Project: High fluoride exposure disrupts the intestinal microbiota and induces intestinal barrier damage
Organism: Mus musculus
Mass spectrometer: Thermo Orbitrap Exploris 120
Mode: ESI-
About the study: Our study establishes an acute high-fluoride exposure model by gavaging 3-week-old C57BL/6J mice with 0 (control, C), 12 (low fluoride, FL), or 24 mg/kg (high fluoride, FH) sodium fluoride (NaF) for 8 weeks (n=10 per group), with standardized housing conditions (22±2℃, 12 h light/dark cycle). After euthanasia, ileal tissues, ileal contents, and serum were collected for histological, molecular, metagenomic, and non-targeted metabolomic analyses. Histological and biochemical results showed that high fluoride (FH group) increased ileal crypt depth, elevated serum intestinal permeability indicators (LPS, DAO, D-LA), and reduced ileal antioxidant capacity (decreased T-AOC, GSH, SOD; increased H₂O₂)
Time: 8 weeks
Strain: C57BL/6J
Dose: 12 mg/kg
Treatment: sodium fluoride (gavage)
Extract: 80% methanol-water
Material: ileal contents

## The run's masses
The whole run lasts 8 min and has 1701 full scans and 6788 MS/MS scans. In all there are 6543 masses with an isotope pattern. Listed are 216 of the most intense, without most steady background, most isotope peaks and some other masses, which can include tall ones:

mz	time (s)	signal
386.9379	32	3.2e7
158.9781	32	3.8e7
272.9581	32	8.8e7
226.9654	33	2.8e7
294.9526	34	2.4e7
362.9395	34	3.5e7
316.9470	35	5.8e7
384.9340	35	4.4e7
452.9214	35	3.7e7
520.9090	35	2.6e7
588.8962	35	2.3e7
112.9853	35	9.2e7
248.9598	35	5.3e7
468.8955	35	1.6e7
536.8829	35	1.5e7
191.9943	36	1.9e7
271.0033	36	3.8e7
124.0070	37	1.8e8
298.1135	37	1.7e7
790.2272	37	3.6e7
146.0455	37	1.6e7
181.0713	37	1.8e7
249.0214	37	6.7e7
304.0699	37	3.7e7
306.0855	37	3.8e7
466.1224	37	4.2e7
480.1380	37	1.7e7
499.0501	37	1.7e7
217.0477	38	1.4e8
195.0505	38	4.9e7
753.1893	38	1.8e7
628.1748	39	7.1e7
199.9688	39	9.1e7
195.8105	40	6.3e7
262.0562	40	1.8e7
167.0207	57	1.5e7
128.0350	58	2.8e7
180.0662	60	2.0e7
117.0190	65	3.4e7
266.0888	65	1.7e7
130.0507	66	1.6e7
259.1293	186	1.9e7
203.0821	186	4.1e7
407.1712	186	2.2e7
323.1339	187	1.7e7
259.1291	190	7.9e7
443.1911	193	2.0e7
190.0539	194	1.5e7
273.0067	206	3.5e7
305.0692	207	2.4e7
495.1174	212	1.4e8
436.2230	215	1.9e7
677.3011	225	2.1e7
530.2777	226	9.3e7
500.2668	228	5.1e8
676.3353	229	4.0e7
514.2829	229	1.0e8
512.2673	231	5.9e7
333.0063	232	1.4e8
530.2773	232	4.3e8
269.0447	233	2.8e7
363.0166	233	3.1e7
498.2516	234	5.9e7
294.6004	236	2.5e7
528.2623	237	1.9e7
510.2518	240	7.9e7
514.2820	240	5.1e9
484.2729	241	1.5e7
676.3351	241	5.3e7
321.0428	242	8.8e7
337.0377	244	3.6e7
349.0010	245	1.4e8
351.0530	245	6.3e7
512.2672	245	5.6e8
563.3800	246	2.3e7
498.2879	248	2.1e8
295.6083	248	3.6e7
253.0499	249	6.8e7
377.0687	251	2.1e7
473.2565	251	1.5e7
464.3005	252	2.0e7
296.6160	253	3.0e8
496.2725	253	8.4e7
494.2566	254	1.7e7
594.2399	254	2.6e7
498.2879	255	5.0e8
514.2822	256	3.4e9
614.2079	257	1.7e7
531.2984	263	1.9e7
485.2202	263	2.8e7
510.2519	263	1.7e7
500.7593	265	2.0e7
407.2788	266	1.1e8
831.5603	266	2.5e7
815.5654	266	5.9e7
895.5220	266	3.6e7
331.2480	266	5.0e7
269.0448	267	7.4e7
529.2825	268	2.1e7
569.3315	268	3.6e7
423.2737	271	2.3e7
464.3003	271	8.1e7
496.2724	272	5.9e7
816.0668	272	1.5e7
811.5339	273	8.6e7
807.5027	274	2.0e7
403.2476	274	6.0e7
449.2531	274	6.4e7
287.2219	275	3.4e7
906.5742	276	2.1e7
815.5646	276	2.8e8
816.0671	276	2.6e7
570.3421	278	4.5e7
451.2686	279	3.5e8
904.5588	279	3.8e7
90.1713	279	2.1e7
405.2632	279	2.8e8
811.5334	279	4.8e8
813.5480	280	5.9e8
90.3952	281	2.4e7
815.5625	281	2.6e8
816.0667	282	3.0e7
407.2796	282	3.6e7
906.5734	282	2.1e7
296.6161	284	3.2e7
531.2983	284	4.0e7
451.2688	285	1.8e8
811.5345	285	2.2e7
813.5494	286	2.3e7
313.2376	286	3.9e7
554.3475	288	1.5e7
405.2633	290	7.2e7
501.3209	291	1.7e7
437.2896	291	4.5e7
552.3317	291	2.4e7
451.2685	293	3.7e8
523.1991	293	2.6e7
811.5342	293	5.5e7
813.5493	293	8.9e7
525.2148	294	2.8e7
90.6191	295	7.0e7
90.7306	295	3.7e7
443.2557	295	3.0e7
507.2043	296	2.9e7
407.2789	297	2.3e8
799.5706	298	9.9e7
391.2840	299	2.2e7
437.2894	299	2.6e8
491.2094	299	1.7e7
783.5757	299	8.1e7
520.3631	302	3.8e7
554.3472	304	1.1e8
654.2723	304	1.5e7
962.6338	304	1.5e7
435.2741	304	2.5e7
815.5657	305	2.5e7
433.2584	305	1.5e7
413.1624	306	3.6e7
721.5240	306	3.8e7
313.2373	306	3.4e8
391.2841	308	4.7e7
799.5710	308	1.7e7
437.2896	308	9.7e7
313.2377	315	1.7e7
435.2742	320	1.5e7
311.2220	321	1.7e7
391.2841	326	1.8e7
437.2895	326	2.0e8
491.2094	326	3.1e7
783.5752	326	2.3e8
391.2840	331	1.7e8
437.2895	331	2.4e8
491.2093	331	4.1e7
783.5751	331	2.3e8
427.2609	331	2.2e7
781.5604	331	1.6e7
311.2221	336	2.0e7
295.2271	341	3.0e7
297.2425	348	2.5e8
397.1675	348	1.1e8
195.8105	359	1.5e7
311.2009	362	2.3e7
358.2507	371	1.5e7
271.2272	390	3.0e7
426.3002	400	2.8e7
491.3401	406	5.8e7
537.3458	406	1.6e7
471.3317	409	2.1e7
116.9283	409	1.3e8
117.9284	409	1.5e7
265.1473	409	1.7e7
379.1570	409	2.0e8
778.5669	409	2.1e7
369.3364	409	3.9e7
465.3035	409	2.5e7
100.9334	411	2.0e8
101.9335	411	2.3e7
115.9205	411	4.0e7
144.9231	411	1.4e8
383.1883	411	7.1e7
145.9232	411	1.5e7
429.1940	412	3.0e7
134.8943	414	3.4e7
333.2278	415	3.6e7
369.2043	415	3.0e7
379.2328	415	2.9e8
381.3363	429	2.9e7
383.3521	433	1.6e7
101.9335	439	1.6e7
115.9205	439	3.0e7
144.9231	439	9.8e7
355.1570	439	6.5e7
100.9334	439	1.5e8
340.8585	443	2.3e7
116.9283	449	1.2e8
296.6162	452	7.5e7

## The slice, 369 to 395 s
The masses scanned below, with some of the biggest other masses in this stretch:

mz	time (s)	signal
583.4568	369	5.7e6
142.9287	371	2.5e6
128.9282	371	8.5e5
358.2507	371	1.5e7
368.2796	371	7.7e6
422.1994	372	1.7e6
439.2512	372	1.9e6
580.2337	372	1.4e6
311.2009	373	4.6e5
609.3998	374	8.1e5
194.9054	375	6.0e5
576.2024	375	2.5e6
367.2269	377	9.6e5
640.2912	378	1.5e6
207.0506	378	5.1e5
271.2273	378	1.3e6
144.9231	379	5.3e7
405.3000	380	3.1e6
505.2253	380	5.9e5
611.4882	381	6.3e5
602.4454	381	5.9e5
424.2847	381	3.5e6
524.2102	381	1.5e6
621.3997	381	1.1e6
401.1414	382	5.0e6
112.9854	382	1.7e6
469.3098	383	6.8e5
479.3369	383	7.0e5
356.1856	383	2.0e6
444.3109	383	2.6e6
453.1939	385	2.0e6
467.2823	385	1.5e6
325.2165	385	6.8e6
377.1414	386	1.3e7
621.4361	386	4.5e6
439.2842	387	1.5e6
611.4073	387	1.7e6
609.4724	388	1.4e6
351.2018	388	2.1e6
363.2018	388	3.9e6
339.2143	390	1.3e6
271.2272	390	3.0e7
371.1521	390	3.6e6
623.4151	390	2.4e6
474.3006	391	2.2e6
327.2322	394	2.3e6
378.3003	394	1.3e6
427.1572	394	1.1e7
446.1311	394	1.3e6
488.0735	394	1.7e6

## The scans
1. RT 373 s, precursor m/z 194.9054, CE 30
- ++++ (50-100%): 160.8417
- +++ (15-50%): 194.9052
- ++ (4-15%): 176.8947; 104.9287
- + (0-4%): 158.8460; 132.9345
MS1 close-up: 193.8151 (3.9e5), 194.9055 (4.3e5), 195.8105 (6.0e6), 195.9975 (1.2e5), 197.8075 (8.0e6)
Reads as inorganic or metal-containing ion. Confidence 0.80.

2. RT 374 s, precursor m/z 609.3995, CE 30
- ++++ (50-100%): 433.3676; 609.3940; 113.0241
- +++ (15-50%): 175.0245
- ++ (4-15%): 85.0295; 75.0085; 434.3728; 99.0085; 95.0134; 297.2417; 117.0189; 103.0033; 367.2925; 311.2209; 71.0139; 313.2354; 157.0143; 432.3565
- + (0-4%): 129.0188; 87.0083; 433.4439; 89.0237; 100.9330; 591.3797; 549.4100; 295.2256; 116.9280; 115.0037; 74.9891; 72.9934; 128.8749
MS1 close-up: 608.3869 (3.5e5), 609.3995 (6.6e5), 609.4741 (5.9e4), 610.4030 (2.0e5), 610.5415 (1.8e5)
Precursor loses C6H8O6 to 433.3676.

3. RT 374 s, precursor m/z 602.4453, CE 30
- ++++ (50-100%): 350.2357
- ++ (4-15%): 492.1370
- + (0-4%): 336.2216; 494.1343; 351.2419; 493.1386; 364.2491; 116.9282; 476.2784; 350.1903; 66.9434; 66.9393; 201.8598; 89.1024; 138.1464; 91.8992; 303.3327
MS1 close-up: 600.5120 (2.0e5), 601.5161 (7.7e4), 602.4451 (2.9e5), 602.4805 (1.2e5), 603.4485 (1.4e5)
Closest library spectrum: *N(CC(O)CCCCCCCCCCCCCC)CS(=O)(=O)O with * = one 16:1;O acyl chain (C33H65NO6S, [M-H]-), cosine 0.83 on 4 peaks; too weak to name it.

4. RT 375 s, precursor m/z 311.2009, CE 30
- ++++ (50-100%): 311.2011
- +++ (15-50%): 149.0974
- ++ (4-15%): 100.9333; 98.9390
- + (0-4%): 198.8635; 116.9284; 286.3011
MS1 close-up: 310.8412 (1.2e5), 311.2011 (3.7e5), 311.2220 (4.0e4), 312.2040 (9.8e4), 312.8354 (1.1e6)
C21H27O2-; most likely C21H28O2 as [M-H]-. No structure assigned.

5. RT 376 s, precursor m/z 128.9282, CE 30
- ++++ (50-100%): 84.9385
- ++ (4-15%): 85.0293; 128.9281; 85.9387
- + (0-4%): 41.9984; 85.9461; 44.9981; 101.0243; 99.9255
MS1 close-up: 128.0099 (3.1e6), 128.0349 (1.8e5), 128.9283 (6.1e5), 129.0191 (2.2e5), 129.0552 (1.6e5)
Reads as inorganic or metal-containing ion. Confidence 0.80.

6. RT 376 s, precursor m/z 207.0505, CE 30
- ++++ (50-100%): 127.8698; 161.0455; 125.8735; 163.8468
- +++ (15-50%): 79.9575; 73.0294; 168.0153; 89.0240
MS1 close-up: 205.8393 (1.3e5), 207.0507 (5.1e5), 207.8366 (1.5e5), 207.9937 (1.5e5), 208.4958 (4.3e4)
Ion formula C7H11O7-; adduct and structure open. A better scan would help confirm this. Some main peaks are unassigned, so the spectrum may be mixed.

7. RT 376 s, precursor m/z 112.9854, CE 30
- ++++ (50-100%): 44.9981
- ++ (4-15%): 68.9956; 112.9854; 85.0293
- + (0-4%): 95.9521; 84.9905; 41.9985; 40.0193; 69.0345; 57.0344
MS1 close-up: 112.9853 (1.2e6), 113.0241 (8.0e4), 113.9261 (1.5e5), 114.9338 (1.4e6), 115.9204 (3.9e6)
Ion formula C2F3O2-; adduct and structure open. Some main peaks are unassigned, so the spectrum may be mixed.

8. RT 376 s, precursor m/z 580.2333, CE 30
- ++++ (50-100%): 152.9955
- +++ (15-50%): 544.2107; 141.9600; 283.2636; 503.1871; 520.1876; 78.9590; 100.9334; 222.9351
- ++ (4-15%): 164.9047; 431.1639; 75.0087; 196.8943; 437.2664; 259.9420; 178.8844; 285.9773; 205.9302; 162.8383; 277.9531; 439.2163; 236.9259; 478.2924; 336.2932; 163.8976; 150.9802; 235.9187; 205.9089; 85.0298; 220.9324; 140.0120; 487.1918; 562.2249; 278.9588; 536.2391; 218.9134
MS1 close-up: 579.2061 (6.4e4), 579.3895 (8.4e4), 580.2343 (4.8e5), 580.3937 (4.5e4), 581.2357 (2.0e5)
Not annotated.

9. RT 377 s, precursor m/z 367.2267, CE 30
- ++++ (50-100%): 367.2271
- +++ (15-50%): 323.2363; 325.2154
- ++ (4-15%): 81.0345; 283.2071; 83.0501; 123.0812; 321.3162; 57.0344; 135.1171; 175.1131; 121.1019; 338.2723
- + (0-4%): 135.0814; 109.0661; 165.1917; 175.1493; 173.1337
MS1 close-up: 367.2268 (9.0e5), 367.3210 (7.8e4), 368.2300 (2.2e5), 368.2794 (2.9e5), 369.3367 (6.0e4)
C24H31O3-; most likely C24H32O3 as [M-H]-. No structure assigned. Confidence 0.86.
Chance of each structure for C24H32O3 [M-H]-: 0.06 CCC1CC2=CC(=O)CCC2C2CCC3(CC)C(CCC34C=CC(=O)O4)C12; 0.05 CCC1CC2=CC(=O)CCC2C2CCC3(C)C(C4CC4C34CCC(=O)O4)C12; 0.05 C=CC1CC2=CC(=O)CCC2C2CCC3(C)C(C(C)CC34CCC(=O)O4)C12; 0.84 not listed
Assigned peaks: m/z 57.0344 C3H5O-; m/z 81.0345 C5H5O-; m/z 83.0501 C5H7O-; m/z 109.0661 C7H9O-; m/z 121.1019 C9H13-; m/z 123.0812 C8H11O-; m/z 135.0814 C9H11O-; m/z 135.1171 C10H15-; m/z 173.1337 C13H17-; m/z 175.1131 C12H15O-; m/z 175.1493 C13H19-; m/z 283.2071 C20H27O- (C4H4O2 lost); m/z 367.2271 precursor

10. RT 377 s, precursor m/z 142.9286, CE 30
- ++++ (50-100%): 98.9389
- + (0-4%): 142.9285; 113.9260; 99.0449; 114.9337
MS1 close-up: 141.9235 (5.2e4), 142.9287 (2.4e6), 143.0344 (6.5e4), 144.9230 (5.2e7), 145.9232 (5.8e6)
Reads as inorganic or metal-containing ion. Confidence 0.80.

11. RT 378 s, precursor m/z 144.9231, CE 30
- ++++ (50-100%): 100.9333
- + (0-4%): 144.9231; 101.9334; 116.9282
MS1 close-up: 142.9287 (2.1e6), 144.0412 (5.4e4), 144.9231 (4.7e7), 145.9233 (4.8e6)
Reads as inorganic or metal-containing ion. A better scan would help confirm this. Confidence 0.78.

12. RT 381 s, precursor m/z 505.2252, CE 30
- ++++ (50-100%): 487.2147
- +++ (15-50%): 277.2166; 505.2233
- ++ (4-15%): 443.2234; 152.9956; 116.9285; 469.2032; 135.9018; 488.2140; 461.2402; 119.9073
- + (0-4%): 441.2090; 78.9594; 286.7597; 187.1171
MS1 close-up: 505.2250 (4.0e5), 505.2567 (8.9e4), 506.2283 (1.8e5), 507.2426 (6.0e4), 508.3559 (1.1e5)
Precursor loses H2O to 487.2147. Formula candidates: C30H34ClN2O3-, score 0.22.

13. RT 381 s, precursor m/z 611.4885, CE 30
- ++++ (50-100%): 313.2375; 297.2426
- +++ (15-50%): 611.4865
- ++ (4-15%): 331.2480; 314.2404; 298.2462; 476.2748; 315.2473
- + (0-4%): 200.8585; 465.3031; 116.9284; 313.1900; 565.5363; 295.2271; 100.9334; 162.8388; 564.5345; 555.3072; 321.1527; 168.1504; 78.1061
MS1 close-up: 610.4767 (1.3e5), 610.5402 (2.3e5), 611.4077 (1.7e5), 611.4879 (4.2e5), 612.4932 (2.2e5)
Formula candidates: C36H67O7-, score 0.71. Under C36H67O7-: fragment formulas: 331.2480 C18H35O5-, 313.2375 C18H33O4-, 297.2426 C18H33O3-.

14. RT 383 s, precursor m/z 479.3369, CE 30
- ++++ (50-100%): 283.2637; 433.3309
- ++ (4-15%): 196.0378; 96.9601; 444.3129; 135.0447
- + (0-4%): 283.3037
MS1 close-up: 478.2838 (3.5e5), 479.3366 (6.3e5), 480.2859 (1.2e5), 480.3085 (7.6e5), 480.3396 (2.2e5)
Ion formula C28H47O6-; adduct and structure open. Confidence 0.99.
Assigned peaks: m/z 135.0447 C8H7O2-; m/z 283.2637 C18H35O2-; m/z 433.3309 C27H45O4- (CH2O2 lost)

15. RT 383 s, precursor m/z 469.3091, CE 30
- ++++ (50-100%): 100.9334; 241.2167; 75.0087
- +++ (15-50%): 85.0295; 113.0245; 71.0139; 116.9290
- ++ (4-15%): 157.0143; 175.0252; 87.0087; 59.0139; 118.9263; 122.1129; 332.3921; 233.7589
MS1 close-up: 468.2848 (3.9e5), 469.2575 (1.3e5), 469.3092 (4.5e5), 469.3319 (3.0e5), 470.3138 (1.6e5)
Unknown. The spectrum may be mixed.

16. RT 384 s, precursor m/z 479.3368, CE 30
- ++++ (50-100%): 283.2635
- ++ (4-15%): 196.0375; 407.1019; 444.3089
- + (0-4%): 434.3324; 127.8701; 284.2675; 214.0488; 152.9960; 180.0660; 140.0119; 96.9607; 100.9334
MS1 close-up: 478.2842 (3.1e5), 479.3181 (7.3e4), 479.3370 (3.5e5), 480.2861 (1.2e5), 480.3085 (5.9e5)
Ion formula C28H47O6-; adduct and structure open. Confidence 0.99.
Assigned peaks: m/z 196.0375 C9H8O5-•; m/z 283.2635 C18H35O2-

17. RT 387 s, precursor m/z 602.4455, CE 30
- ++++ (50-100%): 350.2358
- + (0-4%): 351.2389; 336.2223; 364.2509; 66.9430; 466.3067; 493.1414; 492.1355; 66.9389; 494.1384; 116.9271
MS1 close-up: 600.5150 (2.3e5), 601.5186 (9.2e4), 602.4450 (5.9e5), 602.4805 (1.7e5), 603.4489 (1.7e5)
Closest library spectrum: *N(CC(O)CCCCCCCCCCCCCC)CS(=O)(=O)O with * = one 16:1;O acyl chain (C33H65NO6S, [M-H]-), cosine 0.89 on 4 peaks; too weak to name it.

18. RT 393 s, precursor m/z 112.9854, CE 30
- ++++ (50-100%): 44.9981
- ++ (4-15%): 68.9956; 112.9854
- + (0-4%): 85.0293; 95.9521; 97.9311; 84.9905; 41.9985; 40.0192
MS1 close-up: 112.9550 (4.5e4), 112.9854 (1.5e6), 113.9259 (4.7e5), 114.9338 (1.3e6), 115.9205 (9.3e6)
Ion formula C2H2NaO4-; adduct and structure open. This ion alone may not settle the call. Confidence 0.91.
Assigned peaks: m/z 44.9981 CHO2- (CHNaO2 lost); m/z 68.9956 CH2NaO2- (CO2 lost); m/z 112.9854 precursor

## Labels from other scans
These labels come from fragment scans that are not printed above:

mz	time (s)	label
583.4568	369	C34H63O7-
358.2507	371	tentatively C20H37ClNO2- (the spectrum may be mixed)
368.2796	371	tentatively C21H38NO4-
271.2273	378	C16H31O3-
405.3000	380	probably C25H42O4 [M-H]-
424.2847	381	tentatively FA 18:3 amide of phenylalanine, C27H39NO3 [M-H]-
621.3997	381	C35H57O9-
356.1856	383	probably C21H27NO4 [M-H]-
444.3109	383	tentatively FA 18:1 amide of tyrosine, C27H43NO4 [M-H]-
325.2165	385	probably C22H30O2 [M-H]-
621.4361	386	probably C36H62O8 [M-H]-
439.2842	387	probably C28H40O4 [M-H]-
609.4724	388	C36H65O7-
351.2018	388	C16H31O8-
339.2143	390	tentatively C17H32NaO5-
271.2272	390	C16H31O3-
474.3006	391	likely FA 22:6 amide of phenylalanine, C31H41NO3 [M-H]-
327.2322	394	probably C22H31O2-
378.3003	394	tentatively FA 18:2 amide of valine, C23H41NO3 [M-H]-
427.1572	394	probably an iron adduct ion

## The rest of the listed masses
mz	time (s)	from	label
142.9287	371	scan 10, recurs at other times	probably an inorganic or metal-containing ion (perhaps background, or a peak's tail)
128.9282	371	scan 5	probably an inorganic or metal-containing ion
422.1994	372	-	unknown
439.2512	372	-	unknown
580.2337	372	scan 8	unknown
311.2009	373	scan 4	probably C21H28O2 [M-H]-
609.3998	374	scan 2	unknown
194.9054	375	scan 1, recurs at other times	probably an inorganic or metal-containing ion (perhaps background, or a peak's tail)
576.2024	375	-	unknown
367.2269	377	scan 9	probably C24H32O3 [M-H]-
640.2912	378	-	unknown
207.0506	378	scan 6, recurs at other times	probably C7H11O7- (the spectrum may be mixed) (perhaps background, or a peak's tail)
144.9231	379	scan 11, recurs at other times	probably an inorganic or metal-containing ion (perhaps background, or a peak's tail)
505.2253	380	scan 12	unknown
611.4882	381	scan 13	unknown
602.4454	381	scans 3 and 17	unknown
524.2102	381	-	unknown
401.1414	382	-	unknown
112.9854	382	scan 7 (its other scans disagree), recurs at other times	probably C2F3O2- (the spectrum may be mixed) (perhaps background, or a peak's tail)
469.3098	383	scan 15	unknown
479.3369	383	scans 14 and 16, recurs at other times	C28H47O6- (perhaps background, or a peak's tail)
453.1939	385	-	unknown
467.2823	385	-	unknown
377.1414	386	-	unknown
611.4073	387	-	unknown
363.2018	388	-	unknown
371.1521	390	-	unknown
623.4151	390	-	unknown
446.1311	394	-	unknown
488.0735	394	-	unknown